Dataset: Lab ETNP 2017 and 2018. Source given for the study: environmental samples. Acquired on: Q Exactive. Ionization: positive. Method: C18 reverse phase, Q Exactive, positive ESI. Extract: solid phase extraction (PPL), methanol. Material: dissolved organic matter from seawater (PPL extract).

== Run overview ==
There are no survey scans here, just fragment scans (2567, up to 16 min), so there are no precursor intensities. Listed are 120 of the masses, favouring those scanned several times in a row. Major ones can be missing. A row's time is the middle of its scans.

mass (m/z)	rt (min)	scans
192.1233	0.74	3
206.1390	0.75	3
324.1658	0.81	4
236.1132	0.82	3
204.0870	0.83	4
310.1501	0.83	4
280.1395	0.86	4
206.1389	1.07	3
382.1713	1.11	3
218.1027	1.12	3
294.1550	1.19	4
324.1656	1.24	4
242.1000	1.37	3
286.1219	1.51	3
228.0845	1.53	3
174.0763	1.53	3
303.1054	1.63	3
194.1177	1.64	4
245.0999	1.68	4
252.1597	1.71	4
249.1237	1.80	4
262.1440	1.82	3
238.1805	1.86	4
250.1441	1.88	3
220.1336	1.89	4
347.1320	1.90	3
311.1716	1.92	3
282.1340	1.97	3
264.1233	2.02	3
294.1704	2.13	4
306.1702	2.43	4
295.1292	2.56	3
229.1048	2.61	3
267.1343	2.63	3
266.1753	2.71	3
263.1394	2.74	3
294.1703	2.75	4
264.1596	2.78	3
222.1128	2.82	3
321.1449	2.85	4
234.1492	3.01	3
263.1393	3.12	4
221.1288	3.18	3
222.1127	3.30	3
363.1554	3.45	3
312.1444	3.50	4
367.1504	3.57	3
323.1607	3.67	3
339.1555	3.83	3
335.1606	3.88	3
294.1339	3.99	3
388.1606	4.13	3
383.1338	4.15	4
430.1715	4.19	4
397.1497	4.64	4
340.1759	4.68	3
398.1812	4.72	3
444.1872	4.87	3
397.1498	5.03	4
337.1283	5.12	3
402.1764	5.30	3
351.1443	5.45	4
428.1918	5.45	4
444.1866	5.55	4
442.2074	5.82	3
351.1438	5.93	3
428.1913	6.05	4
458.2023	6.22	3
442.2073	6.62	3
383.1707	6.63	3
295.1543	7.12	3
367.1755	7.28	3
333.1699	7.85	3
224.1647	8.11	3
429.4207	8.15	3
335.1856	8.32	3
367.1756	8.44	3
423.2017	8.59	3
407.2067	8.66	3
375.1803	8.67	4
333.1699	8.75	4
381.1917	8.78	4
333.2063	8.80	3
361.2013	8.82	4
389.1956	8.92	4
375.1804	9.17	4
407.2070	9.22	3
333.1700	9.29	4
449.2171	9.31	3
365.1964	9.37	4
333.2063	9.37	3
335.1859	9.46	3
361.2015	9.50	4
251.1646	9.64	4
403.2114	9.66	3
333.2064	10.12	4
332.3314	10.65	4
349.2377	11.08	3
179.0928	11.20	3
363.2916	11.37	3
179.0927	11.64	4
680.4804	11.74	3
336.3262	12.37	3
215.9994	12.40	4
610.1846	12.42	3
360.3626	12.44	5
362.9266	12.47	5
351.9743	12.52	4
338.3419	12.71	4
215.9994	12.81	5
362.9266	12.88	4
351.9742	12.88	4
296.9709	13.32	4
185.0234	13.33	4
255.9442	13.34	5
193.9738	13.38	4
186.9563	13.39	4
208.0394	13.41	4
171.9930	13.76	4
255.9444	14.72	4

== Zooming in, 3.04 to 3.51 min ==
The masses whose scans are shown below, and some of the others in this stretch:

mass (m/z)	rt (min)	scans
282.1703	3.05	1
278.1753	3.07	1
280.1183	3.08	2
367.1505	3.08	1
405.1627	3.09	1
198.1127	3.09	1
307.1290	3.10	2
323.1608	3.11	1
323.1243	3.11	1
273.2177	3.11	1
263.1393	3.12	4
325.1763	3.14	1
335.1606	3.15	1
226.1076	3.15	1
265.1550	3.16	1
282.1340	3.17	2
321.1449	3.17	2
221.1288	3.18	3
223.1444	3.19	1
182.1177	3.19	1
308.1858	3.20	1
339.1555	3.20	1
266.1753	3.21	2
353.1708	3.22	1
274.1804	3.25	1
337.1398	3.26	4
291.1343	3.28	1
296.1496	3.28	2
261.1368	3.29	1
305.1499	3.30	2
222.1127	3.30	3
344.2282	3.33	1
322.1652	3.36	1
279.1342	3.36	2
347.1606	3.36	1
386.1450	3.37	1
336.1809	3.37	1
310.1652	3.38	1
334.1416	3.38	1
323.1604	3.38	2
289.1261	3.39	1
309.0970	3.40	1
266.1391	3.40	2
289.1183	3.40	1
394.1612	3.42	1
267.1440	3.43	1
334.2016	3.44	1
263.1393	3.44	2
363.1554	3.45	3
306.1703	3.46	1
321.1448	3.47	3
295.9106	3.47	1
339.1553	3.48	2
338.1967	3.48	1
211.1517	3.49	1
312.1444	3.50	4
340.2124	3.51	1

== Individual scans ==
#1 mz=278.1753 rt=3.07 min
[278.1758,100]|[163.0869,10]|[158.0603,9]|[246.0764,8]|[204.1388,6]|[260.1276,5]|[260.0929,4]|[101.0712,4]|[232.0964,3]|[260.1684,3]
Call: Tentative composition C16H24NO3+.

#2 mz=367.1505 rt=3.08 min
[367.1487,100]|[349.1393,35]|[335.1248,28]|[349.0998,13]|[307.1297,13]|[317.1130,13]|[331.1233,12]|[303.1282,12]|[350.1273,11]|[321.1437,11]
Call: Tentative composition C17H23N2O7+.
Peak formulas, by exact mass:
- 367.1487 precursor
- 349.1393 C17H21N2O6+ (loss of H2O)
- 335.1248 C16H19N2O6+ (loss of CH4O)
- 317.1130 C16H17N2O5+
- 307.1297 C15H19N2O5+ (loss of C2H4O2)

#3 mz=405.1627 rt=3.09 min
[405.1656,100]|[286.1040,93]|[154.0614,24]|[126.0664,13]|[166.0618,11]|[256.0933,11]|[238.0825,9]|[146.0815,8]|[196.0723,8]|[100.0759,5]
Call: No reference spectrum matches. Formula: undetermined. Low-mass fragments fit 154.0614 C6H8N3O2+, 146.0815 C6H12NO3+, 126.0664 C5H8N3O+, 100.0759 C5H10NO+.

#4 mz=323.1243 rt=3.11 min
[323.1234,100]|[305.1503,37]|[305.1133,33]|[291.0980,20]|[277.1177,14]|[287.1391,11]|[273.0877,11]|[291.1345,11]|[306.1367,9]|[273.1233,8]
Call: The ion is C15H19N2O6+.
Peak formulas, by exact mass:
- 323.1234 precursor
- 305.1133 C15H17N2O5+ (loss of H2O)
- 291.0980 C14H15N2O5+ (loss of CH4O)
- 277.1177 C14H17N2O4+ (loss of CH2O2)
- 273.0877 C14H13N2O4+

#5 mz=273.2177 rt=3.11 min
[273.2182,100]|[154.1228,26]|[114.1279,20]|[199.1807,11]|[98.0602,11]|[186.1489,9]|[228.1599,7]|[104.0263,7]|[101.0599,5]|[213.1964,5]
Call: Tentative composition C14H29N2O3+.
Peak formulas, by exact mass:
- 273.2182 precursor
- 228.1599 C12H22NO3+ (loss of C2H7N)
- 213.1964 C12H25N2O+ (loss of C2H4O2)
- 199.1807 C11H23N2O+ (loss of C3H6O2)
- 186.1489 C10H20NO2+ (loss of C4H9NO)
- 154.1228 C9H16NO+ (loss of C5H13NO2)
- 114.1279 C7H16N+ (loss of C7H13NO3)
- 104.0263 C7H4O+•
- 101.0599 C5H9O2+ (loss of C9H20N2O)
- 98.0602 C5H8NO+ (loss of C9H21NO2)

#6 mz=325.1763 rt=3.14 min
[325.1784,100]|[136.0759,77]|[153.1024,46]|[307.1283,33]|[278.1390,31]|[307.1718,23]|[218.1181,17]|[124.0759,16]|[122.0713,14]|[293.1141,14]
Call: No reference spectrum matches. Formula: undetermined. Low-mass fragments fit 153.1024 C8H13N2O+, 136.0759 C8H10NO+, 124.0759 C7H10NO+, 122.0713 C6H8N3+. Often a marker: 136.0759 (tyrosine immonium); isomers are possible.

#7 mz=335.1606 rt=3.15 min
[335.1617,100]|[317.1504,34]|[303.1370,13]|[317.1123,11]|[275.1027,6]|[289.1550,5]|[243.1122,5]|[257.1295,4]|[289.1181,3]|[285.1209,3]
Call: Tentative composition C17H23N2O5+. This spectrum alone may not be enough to confirm it.
Peak formulas, by exact mass:
- 335.1617 precursor
- 317.1504 C17H21N2O4+ (loss of H2O)
- 289.1550 C16H21N2O3+ (loss of CH2O2)
- 289.1181 C15H17N2O4+ (loss of C2H6O)
- 275.1027 C14H15N2O4+ (loss of C3H8O)
- 257.1295 C15H17N2O2+ (loss of C2H6O3)
- 243.1122 C14H15N2O2+ (loss of C3H8O3)

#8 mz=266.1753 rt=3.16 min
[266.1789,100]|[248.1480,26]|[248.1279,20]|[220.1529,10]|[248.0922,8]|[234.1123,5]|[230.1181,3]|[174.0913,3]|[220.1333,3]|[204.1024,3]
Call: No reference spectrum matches. Formula: undetermined. Mass differences fit C2H6O to 220.1333.

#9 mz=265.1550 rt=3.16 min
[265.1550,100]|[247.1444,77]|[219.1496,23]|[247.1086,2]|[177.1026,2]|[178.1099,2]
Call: The ion is C14H21N2O3+.
Peak formulas, by exact mass:
- 265.1550 precursor
- 247.1444 C14H19N2O2+ (loss of H2O)
- 219.1496 C13H19N2O+ (loss of CH2O2)

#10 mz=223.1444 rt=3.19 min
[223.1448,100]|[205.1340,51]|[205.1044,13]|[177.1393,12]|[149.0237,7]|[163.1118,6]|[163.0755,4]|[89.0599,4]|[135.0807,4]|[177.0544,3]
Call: The ion is C12H19N2O2+.
Peak formulas, by exact mass:
- 223.1448 precursor
- 205.1340 C12H17N2O+ (loss of H2O)
- 177.1393 C11H17N2+ (loss of CH2O2)
- 163.1118 C11H15O+ (loss of CH4N2O)
- 163.0755 C10H11O2+ (loss of C2H8N2)
- 135.0807 C9H11O+ (loss of C3H8N2O)

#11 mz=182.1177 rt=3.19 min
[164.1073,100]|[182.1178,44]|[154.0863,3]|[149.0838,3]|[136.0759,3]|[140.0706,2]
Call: Ion C10H16NO2+, likely [M+H]+ of C10H15NO2; structure open.
Peak formulas, by exact mass:
- 182.1178 precursor
- 164.1073 C10H14NO+ (loss of H2O)

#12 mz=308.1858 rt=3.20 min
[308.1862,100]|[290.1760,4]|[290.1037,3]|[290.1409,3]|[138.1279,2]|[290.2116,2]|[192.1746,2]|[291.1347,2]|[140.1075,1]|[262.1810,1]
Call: The ion is C17H26NO4+.
Peak formulas, by exact mass:
- 308.1862 precursor
- 290.1760 C17H24NO3+ (loss of H2O)
- 262.1810 C16H24NO2+ (loss of CH2O2)
- 192.1746 C13H22N+ (loss of C4H4O4)
- 140.1075 C8H14NO+ (loss of C9H12O3)
- 138.1279 C9H16N+ (loss of C8H10O4)

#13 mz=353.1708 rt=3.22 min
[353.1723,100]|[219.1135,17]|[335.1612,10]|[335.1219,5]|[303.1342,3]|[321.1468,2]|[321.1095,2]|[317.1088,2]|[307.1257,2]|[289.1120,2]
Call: Tentative composition C17H25N2O6+. This scan alone may not settle the call.
Candidates for C17H24N2O6 [M+H]+, with the chance of each:
- CCn1c(=O)c(=O)n(CC(O)C(O)C(O)CO)c2cc(C)c(C)cc21 0.16
- COC(=O)CCN(CCOC(C)=O)c1cc(NC(C)=O)ccc1OC 0.05
- not listed 0.79
Peak formulas, by exact mass:
- 353.1723 precursor
- 335.1612 C17H23N2O5+ (loss of H2O)
- 303.1342 C16H19N2O4+
- 219.1135 C12H15N2O2+ (loss of C5H10O4)

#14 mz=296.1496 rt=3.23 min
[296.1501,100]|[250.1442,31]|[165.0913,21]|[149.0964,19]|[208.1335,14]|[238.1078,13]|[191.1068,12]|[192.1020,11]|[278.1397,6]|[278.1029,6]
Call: Ion C15H22NO5+, likely [M+H]+ of C15H21NO5; structure open.
Peak formulas, by exact mass:
- 296.1501 precursor
- 278.1397 C15H20NO4+ (loss of H2O)
- 250.1442 C14H20NO3+ (loss of CH2O2)
- 238.1078 C12H16NO4+ (loss of C3H6O)
- 208.1335 C12H18NO2+ (loss of C3H4O3)
- 192.1020 C11H14NO2+ (loss of C4H8O3)
- 191.1068 C12H15O2+ (loss of C3H7NO3)
- 165.0913 C10H13O2+ (loss of C5H9NO3)
- 149.0964 C10H13O+ (loss of C5H9NO4)

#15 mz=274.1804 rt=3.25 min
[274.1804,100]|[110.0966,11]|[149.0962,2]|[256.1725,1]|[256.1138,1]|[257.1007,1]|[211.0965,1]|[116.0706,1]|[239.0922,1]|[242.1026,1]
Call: The ion is C17H24NO2+.
Peak formulas, by exact mass:
- 274.1804 precursor
- 149.0962 C10H13O+ (loss of C7H11NO)
- 116.0706 C5H10NO2+ (loss of C12H14)
- 110.0966 C7H12N+ (loss of C10H12O2)

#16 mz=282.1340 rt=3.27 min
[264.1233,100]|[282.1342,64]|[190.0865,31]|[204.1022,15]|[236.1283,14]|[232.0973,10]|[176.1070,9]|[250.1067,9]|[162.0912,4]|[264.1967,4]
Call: Ion C14H20NO5+, likely [M+H]+ of C14H19NO5; structure open.
Peak formulas, by exact mass:
- 282.1342 precursor
- 264.1233 C14H18NO4+ (loss of H2O)
- 236.1283 C13H18NO3+ (loss of CH2O2)
- 232.0973 C13H14NO3+
- 204.1022 C12H14NO2+ (loss of C2H6O3)
- 190.0865 C11H12NO2+ (loss of C3H8O3)
- 176.1070 C11H14NO+ (loss of C3H6O4)
- 162.0912 C10H12NO+ (loss of C4H8O4)

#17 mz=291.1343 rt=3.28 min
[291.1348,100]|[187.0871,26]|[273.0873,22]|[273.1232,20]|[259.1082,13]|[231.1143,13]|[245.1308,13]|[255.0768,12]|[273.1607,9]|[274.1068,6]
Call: The ion is C15H19N2O4+. This scan alone may not settle the call.
Peak formulas, by exact mass:
- 291.1348 precursor
- 274.1068 C15H16NO4+ (loss of NH3)
- 273.1232 C15H17N2O3+ (loss of H2O)
- 259.1082 C14H15N2O3+ (loss of CH4O)
- 187.0871 C11H11N2O+ (loss of C4H8O3)

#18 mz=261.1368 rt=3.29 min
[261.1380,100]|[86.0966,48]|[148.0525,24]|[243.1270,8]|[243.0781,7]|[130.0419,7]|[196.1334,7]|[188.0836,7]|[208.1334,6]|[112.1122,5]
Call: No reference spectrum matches. Candidate ion formulas, none certain: C12H22ClN2O2+, score 0.19. Mass differences fit H2O to 243.1270. Low-mass fragments fit 112.1122 C7H14N+, 86.0966 C5H12N+. Often a marker: 86.0966 (leucine or isoleucine immonium); isomers are possible.

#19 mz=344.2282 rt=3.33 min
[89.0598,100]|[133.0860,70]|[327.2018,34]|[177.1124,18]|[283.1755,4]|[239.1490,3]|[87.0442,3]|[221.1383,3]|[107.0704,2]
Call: Best structure, with high confidence: heptaethylene glycol, OCCOCCOCCOCCOCCOCCOCCO (C14H30O8, [M+NH4]+). Class: Organooxygen compounds.
Candidates for C14H30O8 [M+NH4]+, with the chance of each:
- heptaethylene glycol, OCCOCCOCCOCCOCCOCCOCCO 0.96
- not listed 0.04
Peak formulas, by exact mass:
- 327.2018 C14H31O8+ (loss of NH3)
- 283.1755 C12H27O7+ (*OCCOCCOCCOCCOCCOCCO)
- 177.1124 C8H17O4+ (*CCOCCOCCOCCO)
- 133.0860 C6H13O3+ (*CCOCCOCCO)
- 89.0598 C4H9O2+ (*CCOCCO)

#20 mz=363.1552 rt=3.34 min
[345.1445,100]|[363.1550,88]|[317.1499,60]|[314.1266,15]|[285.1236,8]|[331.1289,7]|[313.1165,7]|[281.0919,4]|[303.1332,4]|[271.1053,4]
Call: Ion C18H23N2O6+, likely [M+H]+ of C18H22N2O6; structure open.
Peak formulas, by exact mass:
- 363.1550 precursor
- 345.1445 C18H21N2O5+ (loss of H2O)
- 331.1289 C17H19N2O5+ (loss of CH4O)
- 317.1499 C17H21N2O4+ (loss of CH2O2)
- 314.1266 C17H18N2O4+•
- 285.1236 C16H17N2O3+ (loss of C2H6O3)
- 281.0919 C16H13N2O3+

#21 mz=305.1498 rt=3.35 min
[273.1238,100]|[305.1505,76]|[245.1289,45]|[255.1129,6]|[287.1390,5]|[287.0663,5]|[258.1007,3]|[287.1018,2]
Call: The ion is C16H21N2O4+.
Peak formulas, by exact mass:
- 305.1505 precursor
- 287.1390 C16H19N2O3+ (loss of H2O)
- 273.1238 C15H17N2O3+ (loss of CH4O)
- 255.1129 C15H15N2O2+
- 245.1289 C14H17N2O2+ (loss of C2H4O2)

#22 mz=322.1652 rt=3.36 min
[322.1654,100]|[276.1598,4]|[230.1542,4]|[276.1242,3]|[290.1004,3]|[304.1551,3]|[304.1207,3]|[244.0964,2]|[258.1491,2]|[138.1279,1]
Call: Ion C17H24NO5+, likely [M+H]+ of C17H23NO5; structure open.
Peak formulas, by exact mass:
- 322.1654 precursor
- 304.1551 C17H22NO4+ (loss of H2O)
- 276.1598 C16H22NO3+ (loss of CH2O2)
- 276.1242 C15H18NO4+ (loss of C2H6O)
- 258.1491 C16H20NO2+ (loss of CH2O2 + H2O)
- 244.0964 C14H14NO3+
- 230.1542 C15H20NO+ (loss of C2H4O4)
- 138.1279 C9H16N+ (loss of C8H8O5)

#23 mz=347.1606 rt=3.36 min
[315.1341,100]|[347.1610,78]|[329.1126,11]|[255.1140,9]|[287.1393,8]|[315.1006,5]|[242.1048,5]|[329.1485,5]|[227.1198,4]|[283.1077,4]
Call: Ion C18H23N2O5+, likely [M+H]+ of C18H22N2O5; structure open.
Peak formulas, by exact mass:
- 347.1610 precursor
- 315.1341 C17H19N2O4+ (loss of CH4O)
- 287.1393 C16H19N2O3+ (loss of C2H4O2)
- 255.1140 C15H15N2O2+ (loss of C3H8O3)

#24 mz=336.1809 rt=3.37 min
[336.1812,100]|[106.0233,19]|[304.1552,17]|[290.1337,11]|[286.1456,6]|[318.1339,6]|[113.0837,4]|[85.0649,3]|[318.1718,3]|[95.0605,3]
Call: Ion C18H26NO5+, likely [M+H]+ of C18H25NO5; structure open.

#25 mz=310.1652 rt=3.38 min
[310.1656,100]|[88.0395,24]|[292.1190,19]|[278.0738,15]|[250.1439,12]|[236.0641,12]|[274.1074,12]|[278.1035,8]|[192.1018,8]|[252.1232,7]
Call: The ion is C16H24NO5+.
Peak formulas, by exact mass:
- 310.1656 precursor
- 252.1232 C13H18NO4+ (loss of C3H6O)
- 250.1439 C14H20NO3+ (loss of C2H4O2)
- 192.1018 C11H14NO2+ (loss of C5H10O3)
- 88.0395 C3H6NO2+

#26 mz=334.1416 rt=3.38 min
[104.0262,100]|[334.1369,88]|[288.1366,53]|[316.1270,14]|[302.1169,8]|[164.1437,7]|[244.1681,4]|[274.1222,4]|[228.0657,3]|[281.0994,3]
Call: Reads as metal adduct ion.

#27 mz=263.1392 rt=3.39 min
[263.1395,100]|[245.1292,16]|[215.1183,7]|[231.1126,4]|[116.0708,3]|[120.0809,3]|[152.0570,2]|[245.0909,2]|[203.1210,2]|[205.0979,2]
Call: The ion is C14H19N2O3+.
Peak formulas, by exact mass:
- 263.1395 precursor
- 245.1292 C14H17N2O2+ (loss of H2O)
- 231.1126 C13H15N2O2+ (loss of CH4O)
- 215.1183 C13H15N2O+ (loss of CH4O2)
- 205.0979 C11H13N2O2+ (loss of C3H6O)
- 120.0809 C8H10N+ (loss of C6H9NO3)
- 116.0708 C5H10NO2+ (loss of C9H9NO)

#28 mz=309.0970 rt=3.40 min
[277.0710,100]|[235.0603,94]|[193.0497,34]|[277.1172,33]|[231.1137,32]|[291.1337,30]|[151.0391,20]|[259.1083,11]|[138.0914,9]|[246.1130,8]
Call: Ion C15H17O7+, likely [M+H]+ of C15H16O7; structure open.
Peak formulas, by exact mass:
- 277.0710 C14H13O6+ (loss of CH4O)
- 235.0603 C12H11O5+ (loss of C3H6O2)
- 193.0497 C10H9O4+ (loss of C5H8O3)
- 151.0391 C8H7O3+ (loss of C7H10O4)

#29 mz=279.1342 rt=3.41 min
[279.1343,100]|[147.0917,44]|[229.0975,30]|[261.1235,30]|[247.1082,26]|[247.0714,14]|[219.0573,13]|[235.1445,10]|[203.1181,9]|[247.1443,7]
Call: The ion is C14H19N2O4+. This scan alone may not settle the call.
Peak formulas, by exact mass:
- 279.1343 precursor
- 261.1235 C14H17N2O3+ (loss of H2O)
- 247.1082 C13H15N2O3+ (loss of CH4O)
- 235.1445 C13H19N2O2+ (loss of CO2)
- 229.0975 C13H13N2O2+
- 203.1181 C12H15N2O+ (loss of C2H4O3)
- 147.0917 C9H11N2+ (loss of C5H8O4)

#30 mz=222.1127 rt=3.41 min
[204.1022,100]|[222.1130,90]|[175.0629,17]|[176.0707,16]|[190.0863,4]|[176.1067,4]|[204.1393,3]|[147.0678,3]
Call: The ion is C12H16NO3+.
Peak formulas, by exact mass:
- 222.1130 precursor
- 204.1022 C12H14NO2+ (loss of H2O)
- 190.0863 C11H12NO2+ (loss of CH4O)
- 176.1067 C11H14NO+ (loss of CH2O2)
- 176.0707 C10H10NO2+ (loss of C2H6O)
- 175.0629 C10H9NO2+•

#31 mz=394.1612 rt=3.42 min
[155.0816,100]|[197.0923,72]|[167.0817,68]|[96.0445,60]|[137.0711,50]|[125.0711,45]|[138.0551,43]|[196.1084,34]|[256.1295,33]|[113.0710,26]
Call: Tentative composition C18H24N3O7+.
Peak formulas, by exact mass:
- 256.1295 C11H18N3O4+ (loss of C7H6O3)
- 197.0923 C9H13N2O3+ (loss of C9H11NO4)
- 196.1084 C9H14N3O2+ (loss of C9H10O5)
- 167.0817 C8H11N2O2+
- 155.0816 C7H11N2O2+
- 138.0551 C7H8NO2+
- 137.0711 C7H9N2O+
- 125.0711 C6H9N2O+
- 113.0710 C5H9N2O+
- 96.0445 C5H6NO+

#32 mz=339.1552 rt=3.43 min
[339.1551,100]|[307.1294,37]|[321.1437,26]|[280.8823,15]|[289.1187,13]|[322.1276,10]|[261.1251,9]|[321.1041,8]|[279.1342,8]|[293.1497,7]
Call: The ion is C16H23N2O6+.

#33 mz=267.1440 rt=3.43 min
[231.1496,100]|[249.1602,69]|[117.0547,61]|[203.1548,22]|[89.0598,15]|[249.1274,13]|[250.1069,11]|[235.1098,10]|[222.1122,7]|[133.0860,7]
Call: Ion C11H23O7+, likely [M+H]+ of C11H22O7; structure open.

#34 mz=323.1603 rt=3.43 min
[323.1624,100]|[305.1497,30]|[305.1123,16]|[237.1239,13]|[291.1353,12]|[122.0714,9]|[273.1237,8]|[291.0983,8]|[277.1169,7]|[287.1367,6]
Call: The ion is C16H23N2O5+.
Peak formulas, by exact mass:
- 323.1624 precursor
- 305.1497 C16H21N2O4+ (loss of H2O)
- 291.1353 C15H19N2O4+ (loss of CH4O)
- 273.1237 C15H17N2O3+
- 237.1239 C12H17N2O3+ (loss of C4H6O2)

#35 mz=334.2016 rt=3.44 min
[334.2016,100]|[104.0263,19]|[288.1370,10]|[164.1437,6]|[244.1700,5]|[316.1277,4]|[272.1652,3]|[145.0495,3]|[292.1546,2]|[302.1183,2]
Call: Tentative composition C19H28NO4+.
Peak formulas, by exact mass:
- 334.2016 precursor
- 292.1546 C16H22NO4+ (loss of C3H6)
- 288.1370 C17H20O4+•
- 272.1652 C17H22NO2+ (loss of C2H6O2)
- 244.1700 C16H22NO+ (loss of C3H6O3)
- 164.1437 C11H18N+ (loss of C8H10O4)
- 145.0495 C6H9O4+ (loss of C13H19N)
- 104.0263 C7H4O+•

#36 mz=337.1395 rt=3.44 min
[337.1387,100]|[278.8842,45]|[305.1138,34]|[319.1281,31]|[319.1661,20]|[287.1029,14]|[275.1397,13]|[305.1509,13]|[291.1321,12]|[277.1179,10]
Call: Ion C16H21N2O6+, likely [M+H]+ of C16H20N2O6; structure open.

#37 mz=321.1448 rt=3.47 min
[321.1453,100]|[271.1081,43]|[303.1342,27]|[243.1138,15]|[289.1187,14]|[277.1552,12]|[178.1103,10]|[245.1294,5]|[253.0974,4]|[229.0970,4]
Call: The ion is C16H21N2O5+.
Peak formulas, by exact mass:
- 321.1453 precursor
- 303.1342 C16H19N2O4+ (loss of H2O)
- 289.1187 C15H17N2O4+ (loss of CH4O)
- 277.1552 C15H21N2O3+ (loss of CO2)
- 271.1081 C15H15N2O3+
- 253.0974 C15H13N2O2+
- 245.1294 C14H17N2O2+ (loss of C2H4O3)
- 243.1138 C14H15N2O2+ (loss of C2H6O3)
- 229.0970 C13H13N2O2+ (loss of C3H8O3)
- 178.1103 C10H14N2O+•

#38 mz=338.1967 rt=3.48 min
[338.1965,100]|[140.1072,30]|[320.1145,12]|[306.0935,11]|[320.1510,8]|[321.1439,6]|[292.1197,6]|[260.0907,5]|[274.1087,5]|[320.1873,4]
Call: Ion C18H28NO5+, likely [M+H]+ of C18H27NO5; structure open.

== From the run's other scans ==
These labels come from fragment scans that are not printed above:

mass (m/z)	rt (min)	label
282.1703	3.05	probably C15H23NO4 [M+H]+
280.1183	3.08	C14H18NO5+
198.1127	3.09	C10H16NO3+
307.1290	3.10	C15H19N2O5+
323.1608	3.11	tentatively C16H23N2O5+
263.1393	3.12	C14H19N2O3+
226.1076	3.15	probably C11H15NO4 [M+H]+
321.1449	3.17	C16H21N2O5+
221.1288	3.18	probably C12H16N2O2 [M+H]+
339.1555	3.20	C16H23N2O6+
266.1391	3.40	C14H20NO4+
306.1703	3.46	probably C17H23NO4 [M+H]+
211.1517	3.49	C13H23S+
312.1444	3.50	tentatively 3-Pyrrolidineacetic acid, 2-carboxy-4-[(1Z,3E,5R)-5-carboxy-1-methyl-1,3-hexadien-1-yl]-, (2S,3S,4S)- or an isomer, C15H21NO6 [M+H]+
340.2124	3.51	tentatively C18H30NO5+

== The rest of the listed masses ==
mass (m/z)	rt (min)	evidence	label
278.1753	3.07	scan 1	tentatively C16H24NO3+
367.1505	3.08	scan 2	tentatively C17H23N2O7+
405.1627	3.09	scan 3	not assigned
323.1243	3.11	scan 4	C15H19N2O6+
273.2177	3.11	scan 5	tentatively C14H29N2O3+
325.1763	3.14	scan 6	not assigned
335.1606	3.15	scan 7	tentatively C17H23N2O5+
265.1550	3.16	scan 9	C14H21N2O3+
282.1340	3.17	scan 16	probably C14H19NO5 [M+H]+
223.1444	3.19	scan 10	C12H19N2O2+
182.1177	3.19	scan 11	probably C10H15NO2 [M+H]+
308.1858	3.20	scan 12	C17H26NO4+
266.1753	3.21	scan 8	not assigned
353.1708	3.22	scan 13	tentatively C17H25N2O6+
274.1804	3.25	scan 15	C17H24NO2+
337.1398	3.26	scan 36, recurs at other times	probably C16H20N2O6 [M+H]+ (perhaps background, or a peak's tail)
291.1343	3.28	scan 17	probably C15H19N2O4+
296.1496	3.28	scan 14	probably C15H21NO5 [M+H]+
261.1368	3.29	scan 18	not assigned
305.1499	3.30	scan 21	C16H21N2O4+
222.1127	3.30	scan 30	C12H16NO3+
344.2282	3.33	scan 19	heptaethylene glycol, C14H30O8 [M+NH4]+, usually a lab contaminant
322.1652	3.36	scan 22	probably C17H23NO5 [M+H]+
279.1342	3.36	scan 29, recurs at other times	probably C14H19N2O4+ (perhaps background, or a peak's tail)
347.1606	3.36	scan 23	probably C18H22N2O5 [M+H]+
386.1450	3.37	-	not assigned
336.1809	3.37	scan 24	probably C18H25NO5 [M+H]+
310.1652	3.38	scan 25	C16H24NO5+
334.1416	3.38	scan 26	probably a metal adduct ion
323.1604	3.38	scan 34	C16H23N2O5+
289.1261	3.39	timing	probably [M+Na]+ of the molecule that gives 267.1440 (C11H22O7)
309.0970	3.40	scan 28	probably C15H16O7 [M+H]+
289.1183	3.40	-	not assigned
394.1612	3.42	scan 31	tentatively C18H24N3O7+
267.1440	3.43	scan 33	probably C11H22O7 [M+H]+
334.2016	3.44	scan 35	tentatively C19H28NO4+
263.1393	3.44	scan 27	C14H19N2O3+
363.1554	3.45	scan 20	probably C18H22N2O6 [M+H]+
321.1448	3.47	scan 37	C16H21N2O5+
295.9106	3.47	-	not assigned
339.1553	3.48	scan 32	probably C16H23N2O6+
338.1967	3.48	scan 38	probably C18H27NO5 [M+H]+

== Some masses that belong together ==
- At 3.43 min, 2 masses probably come from one molecule, C11H22O7: 267.1440 [M+H]+ and 289.1261 [M+Na]+.